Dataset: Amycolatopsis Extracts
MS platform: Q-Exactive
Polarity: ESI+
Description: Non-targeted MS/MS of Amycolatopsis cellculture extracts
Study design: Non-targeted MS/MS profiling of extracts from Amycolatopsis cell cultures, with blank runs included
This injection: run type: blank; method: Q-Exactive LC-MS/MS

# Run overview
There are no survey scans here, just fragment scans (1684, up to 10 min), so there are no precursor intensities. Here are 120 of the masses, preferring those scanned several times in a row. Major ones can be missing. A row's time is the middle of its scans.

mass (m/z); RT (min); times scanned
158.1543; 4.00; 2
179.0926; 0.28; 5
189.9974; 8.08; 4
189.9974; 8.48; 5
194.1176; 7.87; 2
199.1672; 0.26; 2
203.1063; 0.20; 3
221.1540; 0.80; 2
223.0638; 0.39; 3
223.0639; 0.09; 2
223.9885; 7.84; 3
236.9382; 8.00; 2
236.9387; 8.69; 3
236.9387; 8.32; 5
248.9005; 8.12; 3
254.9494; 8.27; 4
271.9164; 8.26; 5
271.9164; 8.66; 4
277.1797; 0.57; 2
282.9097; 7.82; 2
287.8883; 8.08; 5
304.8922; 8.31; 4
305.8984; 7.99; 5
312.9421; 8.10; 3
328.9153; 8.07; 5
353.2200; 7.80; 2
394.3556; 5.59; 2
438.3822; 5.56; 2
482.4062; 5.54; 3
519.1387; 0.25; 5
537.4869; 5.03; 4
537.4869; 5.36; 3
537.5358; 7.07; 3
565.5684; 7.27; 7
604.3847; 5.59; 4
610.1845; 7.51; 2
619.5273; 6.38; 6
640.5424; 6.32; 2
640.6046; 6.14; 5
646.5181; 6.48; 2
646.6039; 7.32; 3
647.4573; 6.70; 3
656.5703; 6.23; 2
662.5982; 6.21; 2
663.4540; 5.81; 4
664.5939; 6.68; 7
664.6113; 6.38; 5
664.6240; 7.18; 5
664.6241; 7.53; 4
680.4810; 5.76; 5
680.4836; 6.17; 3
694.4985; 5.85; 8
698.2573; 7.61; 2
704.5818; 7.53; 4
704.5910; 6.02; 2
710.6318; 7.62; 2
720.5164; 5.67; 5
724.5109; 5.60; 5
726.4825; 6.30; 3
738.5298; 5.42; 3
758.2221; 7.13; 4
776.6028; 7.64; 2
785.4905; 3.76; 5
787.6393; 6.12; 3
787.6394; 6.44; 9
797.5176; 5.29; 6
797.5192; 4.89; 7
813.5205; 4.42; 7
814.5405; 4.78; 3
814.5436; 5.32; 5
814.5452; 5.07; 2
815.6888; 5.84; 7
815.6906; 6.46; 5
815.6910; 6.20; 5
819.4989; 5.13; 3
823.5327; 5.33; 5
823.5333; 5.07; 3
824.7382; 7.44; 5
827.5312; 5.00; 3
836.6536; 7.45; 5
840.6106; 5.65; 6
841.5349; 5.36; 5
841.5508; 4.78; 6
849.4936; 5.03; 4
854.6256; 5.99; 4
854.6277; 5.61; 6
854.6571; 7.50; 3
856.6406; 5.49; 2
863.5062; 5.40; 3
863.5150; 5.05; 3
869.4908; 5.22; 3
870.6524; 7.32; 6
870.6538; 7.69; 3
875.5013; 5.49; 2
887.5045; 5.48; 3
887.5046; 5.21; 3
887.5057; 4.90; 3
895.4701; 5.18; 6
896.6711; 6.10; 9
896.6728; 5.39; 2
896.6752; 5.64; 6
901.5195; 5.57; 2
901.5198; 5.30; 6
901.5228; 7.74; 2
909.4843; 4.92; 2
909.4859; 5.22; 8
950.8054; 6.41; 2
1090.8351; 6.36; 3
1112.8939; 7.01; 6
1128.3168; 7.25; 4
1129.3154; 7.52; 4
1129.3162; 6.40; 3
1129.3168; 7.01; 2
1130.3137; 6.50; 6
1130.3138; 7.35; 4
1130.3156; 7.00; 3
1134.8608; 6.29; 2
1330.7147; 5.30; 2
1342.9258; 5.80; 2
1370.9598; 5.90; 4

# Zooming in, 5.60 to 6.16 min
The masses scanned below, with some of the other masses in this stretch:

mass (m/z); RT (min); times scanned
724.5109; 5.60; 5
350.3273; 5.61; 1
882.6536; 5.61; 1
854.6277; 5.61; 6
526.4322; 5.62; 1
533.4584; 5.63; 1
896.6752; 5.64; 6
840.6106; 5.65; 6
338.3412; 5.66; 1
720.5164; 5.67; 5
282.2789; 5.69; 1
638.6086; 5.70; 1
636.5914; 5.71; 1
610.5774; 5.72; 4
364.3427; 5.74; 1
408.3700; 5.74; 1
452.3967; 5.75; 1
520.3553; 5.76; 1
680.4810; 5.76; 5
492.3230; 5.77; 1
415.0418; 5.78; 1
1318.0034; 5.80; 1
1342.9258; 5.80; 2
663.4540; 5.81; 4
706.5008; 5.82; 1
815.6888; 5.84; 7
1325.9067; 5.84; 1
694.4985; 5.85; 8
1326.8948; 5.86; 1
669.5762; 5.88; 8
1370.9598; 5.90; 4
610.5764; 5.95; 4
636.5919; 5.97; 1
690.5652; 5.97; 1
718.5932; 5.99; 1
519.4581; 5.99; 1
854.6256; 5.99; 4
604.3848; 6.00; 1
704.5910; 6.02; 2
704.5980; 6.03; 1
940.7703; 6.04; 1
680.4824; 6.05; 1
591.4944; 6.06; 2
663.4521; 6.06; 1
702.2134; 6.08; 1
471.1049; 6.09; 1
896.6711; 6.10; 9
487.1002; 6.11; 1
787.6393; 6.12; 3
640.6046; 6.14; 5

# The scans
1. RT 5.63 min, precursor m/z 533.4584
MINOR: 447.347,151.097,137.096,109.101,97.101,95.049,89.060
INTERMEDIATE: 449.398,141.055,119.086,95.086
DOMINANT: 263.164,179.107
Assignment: Best ion formula, uncertain: C34H61O4+. Estimated probability 0.84.
Peak formulas, by exact mass:
449.398 C29H53O3+ loss of C5H8O
447.347 C28H47O4+ loss of C6H14
263.164 C16H23O3+
179.107 C11H15O2+
141.055 C7H9O3+
137.096 C9H13O+
119.086 C9H11+
109.101 C8H13+
95.086 C7H11+
95.049 C6H7O+

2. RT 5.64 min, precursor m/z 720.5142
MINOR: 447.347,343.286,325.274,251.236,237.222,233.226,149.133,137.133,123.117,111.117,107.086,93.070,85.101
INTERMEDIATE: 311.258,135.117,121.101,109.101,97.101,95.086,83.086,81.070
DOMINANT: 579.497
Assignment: Ion formula C38H75NO9P+; adduct and structure open. Estimated probability 0.95. Class: Glycerophospholipids.
Peak formulas, by exact mass:
579.497 C36H67O5+
311.258 C19H35O3+
135.117 C10H15+
121.101 C9H13+
109.101 C8H13+
97.101 C7H13+
95.086 C7H11+
83.086 C6H11+
81.070 C6H9+

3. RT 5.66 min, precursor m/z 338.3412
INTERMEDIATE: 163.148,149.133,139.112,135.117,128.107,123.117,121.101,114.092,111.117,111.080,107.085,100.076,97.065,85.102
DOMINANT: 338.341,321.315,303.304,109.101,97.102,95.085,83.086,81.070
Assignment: Best ion formula, uncertain: C22H44NO+. Estimated probability 0.80.
Peak formulas, by exact mass:
338.341 C22H44NO+ (precursor)
321.315 C22H41O+ loss of NH3
303.304 C22H39+ loss of H2O + NH3
163.148 C12H19+
149.133 C11H17+
139.112 C9H15O+
135.117 C10H15+
128.107 C7H14NO+
123.117 C9H15+
121.101 C9H13+
114.092 C6H12NO+
111.117 C8H15+
111.080 C7H11O+
109.101 C8H13+
107.085 C8H11+
100.076 C5H10NO+
97.102 C7H13+
97.065 C6H9O+
95.085 C7H11+
85.102 C6H13+
83.086 C6H11+
81.070 C6H9+

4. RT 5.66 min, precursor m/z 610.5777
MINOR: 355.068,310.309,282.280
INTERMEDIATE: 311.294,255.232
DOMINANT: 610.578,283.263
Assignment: Best ion formula, uncertain: C38H76NO4+. Estimated probability 0.82.
Peak formulas, by exact mass:
610.578 C38H76NO4+ (precursor)
311.294 C20H39O2+
283.263 C18H35O2+
255.232 C16H31O2+
Chance of each structure for C38H76NO4 [M]+:
bis(2-hexadecanoyloxyethyl)-dimethylazanium, CCCCCCCCCCCCCCCC(=O)OCC[N+](C)(C)CCOC(=O)CCCCCCCCCCCCCCC (0.36)
something else (0.64)

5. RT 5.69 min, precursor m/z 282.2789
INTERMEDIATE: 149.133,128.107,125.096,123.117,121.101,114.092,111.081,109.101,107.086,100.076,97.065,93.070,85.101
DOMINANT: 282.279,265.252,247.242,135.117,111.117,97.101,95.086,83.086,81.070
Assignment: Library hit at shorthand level: FA 18:1 amide | C18H35NO | [M+H]+.
Peak formulas, by exact mass:
282.279 C18H36NO+ (precursor)
265.252 C18H33O+ loss of NH3
247.242 C18H31+ loss of H2O + NH3
149.133 C11H17+
135.117 C10H15+
128.107 C7H14NO+
125.096 C8H13O+
123.117 C9H15+
121.101 C9H13+
114.092 C6H12NO+
111.117 C8H15+
111.081 C7H11O+
109.101 C8H13+
107.086 C8H11+
100.076 C5H10NO+
97.101 C7H13+
97.065 C6H9O+
95.086 C7H11+
93.070 C7H9+
85.101 C6H13+
83.086 C6H11+
81.070 C6H9+

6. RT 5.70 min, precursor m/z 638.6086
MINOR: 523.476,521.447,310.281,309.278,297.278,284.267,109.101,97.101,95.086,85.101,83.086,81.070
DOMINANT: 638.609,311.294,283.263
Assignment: Ion formula C40H80NO4+; adduct and structure open. Estimated probability 0.95.
Peak formulas, by exact mass:
638.609 C40H80NO4+ (precursor)
311.294 C20H39O2+
283.263 C18H35O2+
95.086 C7H11+

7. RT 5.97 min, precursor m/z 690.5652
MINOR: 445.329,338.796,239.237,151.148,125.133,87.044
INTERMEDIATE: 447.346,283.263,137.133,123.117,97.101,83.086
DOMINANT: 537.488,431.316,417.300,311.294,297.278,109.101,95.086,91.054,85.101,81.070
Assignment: C42H76NO6+; most likely C42H72O6 as [M+NH4]+. No structure assigned. Estimated probability 0.97.
Peak formulas, by exact mass:
537.488 C34H65O4+
447.346 C28H47O4+
431.316 C27H43O4+
417.300 C26H41O4+
311.294 C20H39O2+
297.278 C19H37O2+
283.263 C18H35O2+
137.133 C10H17+
123.117 C9H15+
109.101 C8H13+
97.101 C7H13+
95.086 C7H11+
91.054 C7H7+
87.044 C4H7O2+
85.101 C6H13+
83.086 C6H11+
81.070 C6H9+
Chance of each structure for C42H72O6 [M+NH4]+:
CCCCCCCCCCCCCCCC(=O)OCC(COC(=O)Cc1ccccc1)OC(=O)CCCCCCCCCCCCCC (in silico) (0.10)
CCCCCCCCCCCCCCCC(=O)OC(COC(=O)CCCCCCCCCCCCCC)COC(=O)Cc1ccccc1 (in silico) (0.05)
something else (0.85)

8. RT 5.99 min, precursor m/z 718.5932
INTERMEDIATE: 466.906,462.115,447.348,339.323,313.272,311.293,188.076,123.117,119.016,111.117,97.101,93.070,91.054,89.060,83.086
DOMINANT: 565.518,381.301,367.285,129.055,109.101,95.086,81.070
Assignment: Low-mass fragments fit 111.117 C8H15+, 97.101 C7H13+, 89.060 C4H9O2+, 83.086 C6H11+. No confident formula. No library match.

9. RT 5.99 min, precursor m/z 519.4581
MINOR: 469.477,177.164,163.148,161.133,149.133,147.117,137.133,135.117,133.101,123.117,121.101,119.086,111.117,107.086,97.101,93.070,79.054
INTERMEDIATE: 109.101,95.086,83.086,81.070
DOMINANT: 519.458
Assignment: Low-mass fragments fit 111.117 C8H15+, 97.101 C7H13+, 83.086 C6H11+. Candidate ion formulas, none certain: C37H59O+, score 0.35. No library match.

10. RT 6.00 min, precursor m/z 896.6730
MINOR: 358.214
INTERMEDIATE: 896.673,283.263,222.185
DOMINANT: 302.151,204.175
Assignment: Best ion formula, uncertain: C45H95NNaO14+. Another ion of the same compound would help confirm this. Estimated probability 0.61.
Peak formulas, by exact mass:
896.673 C45H95NNaO14+ (precursor)
283.263 C18H35O2+

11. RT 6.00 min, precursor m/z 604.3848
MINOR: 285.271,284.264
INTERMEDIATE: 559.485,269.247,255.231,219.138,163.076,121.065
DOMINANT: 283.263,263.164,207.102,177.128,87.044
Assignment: Likely Cc1cc(CCC(=O)OCCOCCOCCOC(=O)CCc2cc(C)c(O)c(C(C)(C)C)c2)cc(C(C)(C)C)c1O (C34H50O8, [M+NH4]+). Estimated probability 0.83.
Peak formulas, by exact mass:
283.263 C18H35O2+
269.247 C17H33O2+
263.164 C16H23O3+
255.231 C16H31O2+
219.138 C14H19O2+
207.102 C12H15O3+
177.128 C12H17O+
163.076 C10H11O2+
121.065 C8H9O+
87.044 C4H7O2+
Chance of each structure for C34H50O8 [M+NH4]+:
Cc1cc(CCC(=O)OCCOCCOCCOC(=O)CCc2cc(C)c(O)c(C(C)(C)C)c2)cc(C(C)(C)C)c1O (0.83)
something else (0.17)

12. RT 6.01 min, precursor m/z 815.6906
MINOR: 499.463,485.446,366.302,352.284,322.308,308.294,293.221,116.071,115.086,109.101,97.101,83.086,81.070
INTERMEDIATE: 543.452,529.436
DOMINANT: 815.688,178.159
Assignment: Low-mass fragments fit 116.071 C5H10NO2+, 97.101 C7H13+. No confident formula. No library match.

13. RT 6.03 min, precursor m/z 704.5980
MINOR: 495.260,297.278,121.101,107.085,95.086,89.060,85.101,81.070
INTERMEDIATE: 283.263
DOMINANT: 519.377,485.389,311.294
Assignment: Candidate ion formulas, none certain: C47H78NO3+, score 0.30. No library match.

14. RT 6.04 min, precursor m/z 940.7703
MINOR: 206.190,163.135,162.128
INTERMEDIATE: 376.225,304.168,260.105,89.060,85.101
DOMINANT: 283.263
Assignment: Low-mass fragments fit 89.060 C4H9O2+, 85.101 C6H13+. No confident formula. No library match.

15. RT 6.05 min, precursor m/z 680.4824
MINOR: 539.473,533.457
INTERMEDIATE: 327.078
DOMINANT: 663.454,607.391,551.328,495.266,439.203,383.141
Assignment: Likely Tris(2,4-di-tert-butylphenyl)phosphate, CC(C)(C)c1ccc(OP(=O)(Oc2ccc(C(C)(C)C)cc2C(C)(C)C)Oc2ccc(C(C)(C)C)cc2C(C)(C)C)c(C(C)(C)C)c1 (C42H63O4P, [M+NH4]+). Estimated probability 0.84. Class: Organic phosphoric acids and derivatives.
Peak formulas, by exact mass:
663.454 C42H64O4P+ loss of NH3
607.391 C38H56O4P+ loss of C4H11N
551.328 C34H48O4P+
495.266 C30H40O4P+
439.203 C26H32O4P+
383.141 C22H24O4P+
327.078 C18H16O4P+
Chance of each structure for C42H63O4P [M+NH4]+:
Tris(2,4-di-tert-butylphenyl)phosphate, CC(C)(C)c1ccc(OP(=O)(Oc2ccc(C(C)(C)C)cc2C(C)(C)C)Oc2ccc(C(C)(C)C)cc2C(C)(C)C)c(C(C)(C)C)c1 (0.84)
something else (0.16)

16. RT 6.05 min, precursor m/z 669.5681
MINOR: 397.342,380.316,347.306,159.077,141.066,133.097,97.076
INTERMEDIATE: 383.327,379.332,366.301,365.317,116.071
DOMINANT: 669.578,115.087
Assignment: Low-mass fragments fit 116.071 C5H10NO2+, 115.087 C5H11N2O+. No confident formula. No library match.

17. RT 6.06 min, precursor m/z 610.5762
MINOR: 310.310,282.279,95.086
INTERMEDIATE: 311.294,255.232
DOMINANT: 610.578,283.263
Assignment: Best ion formula, uncertain: C38H76NO4+. Estimated probability 0.82.
Peak formulas, by exact mass:
610.578 C38H76NO4+ (precursor)
311.294 C20H39O2+
283.263 C18H35O2+
255.232 C16H31O2+
Chance of each structure for C38H76NO4 [M]+:
bis(2-hexadecanoyloxyethyl)-dimethylazanium, CCCCCCCCCCCCCCCC(=O)OCC[N+](C)(C)CCOC(=O)CCCCCCCCCCCCCCC (0.36)
something else (0.64)

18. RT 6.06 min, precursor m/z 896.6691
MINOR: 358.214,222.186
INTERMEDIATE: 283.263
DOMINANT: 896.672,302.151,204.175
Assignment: Best ion formula, uncertain: C45H95NNaO14+. Another ion of the same compound would help confirm this. Estimated probability 0.72.
Peak formulas, by exact mass:
896.672 C45H95NNaO14+ (precursor)
283.263 C18H35O2+

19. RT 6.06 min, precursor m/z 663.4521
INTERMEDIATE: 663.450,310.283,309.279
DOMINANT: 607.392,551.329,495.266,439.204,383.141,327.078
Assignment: Appears at about the same time as scan 15, and the two masses fit one molecule, C42H63O4P, as [M+NH4]+ there and [M+H]+ here. Level 2: Tris(2,4-di-tert-butylphenyl)phosphate | C42H63O4P | [M+H]+ | CC(C)(C)c1ccc(OP(=O)(Oc2ccc(C(C)(C)C)cc2C(C)(C)C)Oc2ccc(C(C)(C)C)cc2C(C)(C)C)c(C(C)(C)C)c1.
Peak formulas, by exact mass:
663.450 C42H64O4P+ (precursor)
607.392 C38H56O4P+ loss of C4H8
551.329 C34H48O4P+
495.266 C30H40O4P+
439.204 C26H32O4P+
383.141 C22H24O4P+

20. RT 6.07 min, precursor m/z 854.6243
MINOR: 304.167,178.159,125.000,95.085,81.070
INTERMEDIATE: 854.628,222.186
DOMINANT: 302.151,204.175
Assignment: Best ion formula, uncertain: C42H89NNaO14+. Another ion of the same compound would help confirm this. Estimated probability 0.55.

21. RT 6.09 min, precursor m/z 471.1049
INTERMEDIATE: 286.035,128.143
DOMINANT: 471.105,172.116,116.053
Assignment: Reads as aluminium adduct ion (AlC17H25O12Na+). Estimated probability 0.61.

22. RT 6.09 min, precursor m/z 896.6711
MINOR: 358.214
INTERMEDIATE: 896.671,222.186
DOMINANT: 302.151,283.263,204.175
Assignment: Best ion formula, uncertain: C45H95NNaO14+. Another ion of the same compound would help confirm this. Estimated probability 0.68.
Peak formulas, by exact mass:
896.671 C45H95NNaO14+ (precursor)
283.263 C18H35O2+

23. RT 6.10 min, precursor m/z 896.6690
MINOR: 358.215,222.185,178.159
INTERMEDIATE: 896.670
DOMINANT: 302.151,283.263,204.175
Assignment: Best ion formula, uncertain: C45H95NNaO14+. Another ion of the same compound would help confirm this. Estimated probability 0.71.
Peak formulas, by exact mass:
896.670 C45H95NNaO14+ (precursor)
283.263 C18H35O2+

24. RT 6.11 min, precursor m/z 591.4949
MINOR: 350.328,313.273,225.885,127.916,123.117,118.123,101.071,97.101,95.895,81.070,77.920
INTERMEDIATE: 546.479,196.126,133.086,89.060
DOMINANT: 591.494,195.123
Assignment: Best ion formula, uncertain: C35H68NaO5+.
Peak formulas, by exact mass:
591.494 C35H68NaO5+ (precursor)
313.273 C19H37O3+
195.123 C8H19O5+
123.117 C9H15+
97.101 C7H13+
81.070 C6H9+

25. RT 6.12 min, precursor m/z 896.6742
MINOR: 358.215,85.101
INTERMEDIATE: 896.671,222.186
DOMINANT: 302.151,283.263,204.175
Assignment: Best ion formula, uncertain: C45H95NNaO14+. Another ion of the same compound would help confirm this. Estimated probability 0.63.
Peak formulas, by exact mass:
896.671 C45H95NNaO14+ (precursor)
283.263 C18H35O2+

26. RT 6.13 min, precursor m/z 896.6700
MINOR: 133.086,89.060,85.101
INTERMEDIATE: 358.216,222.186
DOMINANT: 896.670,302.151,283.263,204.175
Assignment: Best ion formula, uncertain: C45H95NNaO14+. Another ion of the same compound would help confirm this. Estimated probability 0.68.
Peak formulas, by exact mass:
896.670 C45H95NNaO14+ (precursor)
283.263 C18H35O2+

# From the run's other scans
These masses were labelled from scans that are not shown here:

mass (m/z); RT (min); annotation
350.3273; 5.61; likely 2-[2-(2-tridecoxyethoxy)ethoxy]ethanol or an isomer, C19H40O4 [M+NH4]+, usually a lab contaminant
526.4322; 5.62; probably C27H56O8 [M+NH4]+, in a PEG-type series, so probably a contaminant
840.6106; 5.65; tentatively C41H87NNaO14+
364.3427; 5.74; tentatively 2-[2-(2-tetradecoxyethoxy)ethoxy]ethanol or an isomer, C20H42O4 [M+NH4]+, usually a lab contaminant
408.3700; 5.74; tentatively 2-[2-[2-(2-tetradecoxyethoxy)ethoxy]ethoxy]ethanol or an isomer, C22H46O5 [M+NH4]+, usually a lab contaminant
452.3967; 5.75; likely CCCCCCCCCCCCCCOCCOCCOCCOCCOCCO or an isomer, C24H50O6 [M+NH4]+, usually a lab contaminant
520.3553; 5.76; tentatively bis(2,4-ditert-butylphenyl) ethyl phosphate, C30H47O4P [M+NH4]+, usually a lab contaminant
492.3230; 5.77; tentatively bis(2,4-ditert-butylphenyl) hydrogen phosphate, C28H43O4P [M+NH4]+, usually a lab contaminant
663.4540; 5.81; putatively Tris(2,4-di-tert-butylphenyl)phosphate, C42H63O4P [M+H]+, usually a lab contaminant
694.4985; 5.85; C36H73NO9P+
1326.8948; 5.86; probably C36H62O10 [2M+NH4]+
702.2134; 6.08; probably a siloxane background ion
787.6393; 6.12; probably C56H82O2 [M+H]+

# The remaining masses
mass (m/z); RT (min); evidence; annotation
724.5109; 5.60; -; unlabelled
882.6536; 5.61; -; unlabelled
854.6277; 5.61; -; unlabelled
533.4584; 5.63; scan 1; tentatively C34H61O4+
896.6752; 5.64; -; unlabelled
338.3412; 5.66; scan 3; tentatively C22H44NO+
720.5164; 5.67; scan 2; C38H75NO9P+
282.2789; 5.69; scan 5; putatively FA 18:1 amide, C18H35NO [M+H]+, usually a lab contaminant
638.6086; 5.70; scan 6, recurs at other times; C40H80NO4+ (perhaps background, or a peak's tail)
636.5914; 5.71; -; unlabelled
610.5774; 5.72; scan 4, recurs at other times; tentatively C38H76NO4+ (perhaps background, or a peak's tail)
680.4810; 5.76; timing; probably [M+NH4]+ of the molecule that gives 663.4540 (putatively Tris(2,4-di-tert-butylphenyl)phosphate), usually a lab contaminant
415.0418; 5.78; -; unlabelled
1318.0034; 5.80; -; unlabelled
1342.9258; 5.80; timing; probably [2M+NH4]+ of the molecule that gives 663.4540 (putatively Tris(2,4-di-tert-butylphenyl)phosphate), usually a lab contaminant
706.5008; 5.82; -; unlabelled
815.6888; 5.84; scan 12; unlabelled
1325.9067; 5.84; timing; probably [2M+H]+ of the molecule that gives 663.4540 (putatively Tris(2,4-di-tert-butylphenyl)phosphate), usually a lab contaminant
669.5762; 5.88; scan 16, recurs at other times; unlabelled (perhaps background, or a peak's tail)
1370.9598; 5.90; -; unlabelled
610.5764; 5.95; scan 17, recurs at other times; tentatively C38H76NO4+ (perhaps background, or a peak's tail)
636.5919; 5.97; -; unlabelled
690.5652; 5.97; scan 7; probably C42H72O6 [M+NH4]+
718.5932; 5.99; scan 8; unlabelled
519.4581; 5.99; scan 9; unlabelled
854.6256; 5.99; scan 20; tentatively C42H89NNaO14+
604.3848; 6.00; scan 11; likely Cc1cc(CCC(=O)OCCOCCOCCOC(=O)CCc2cc(C)c(O)c(C(C)(C)C)c2)cc(C(C)(C)C)c1O, C34H50O8 [M+NH4]+, usually a lab contaminant
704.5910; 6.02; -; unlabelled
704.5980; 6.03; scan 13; unlabelled
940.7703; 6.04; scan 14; unlabelled
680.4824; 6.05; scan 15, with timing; probably [M+NH4]+ of the molecule that gives 663.4521 (putatively Tris(2,4-di-tert-butylphenyl)phosphate), usually a lab contaminant
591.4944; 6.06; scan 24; tentatively C35H68NaO5+
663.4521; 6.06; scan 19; putatively Tris(2,4-di-tert-butylphenyl)phosphate, C42H63O4P [M+H]+, usually a lab contaminant
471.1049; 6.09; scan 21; probably an aluminium adduct ion
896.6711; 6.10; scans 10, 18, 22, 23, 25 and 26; tentatively C45H95NNaO14+
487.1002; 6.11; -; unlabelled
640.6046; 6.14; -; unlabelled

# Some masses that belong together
- At 5.81 min, 4 masses probably come from one molecule, putatively Tris(2,4-di-tert-butylphenyl)phosphate (C42H63O4P), usually a lab contaminant: 663.4540 [M+H]+, 680.4810 [M+NH4]+, 1325.9067 [2M+H]+ and 1342.9258 [2M+NH4]+.
- At 6.06 min, 2 masses probably come from one molecule, putatively Tris(2,4-di-tert-butylphenyl)phosphate (C42H63O4P), usually a lab contaminant: 663.4521 [M+H]+ and 680.4824 [M+NH4]+.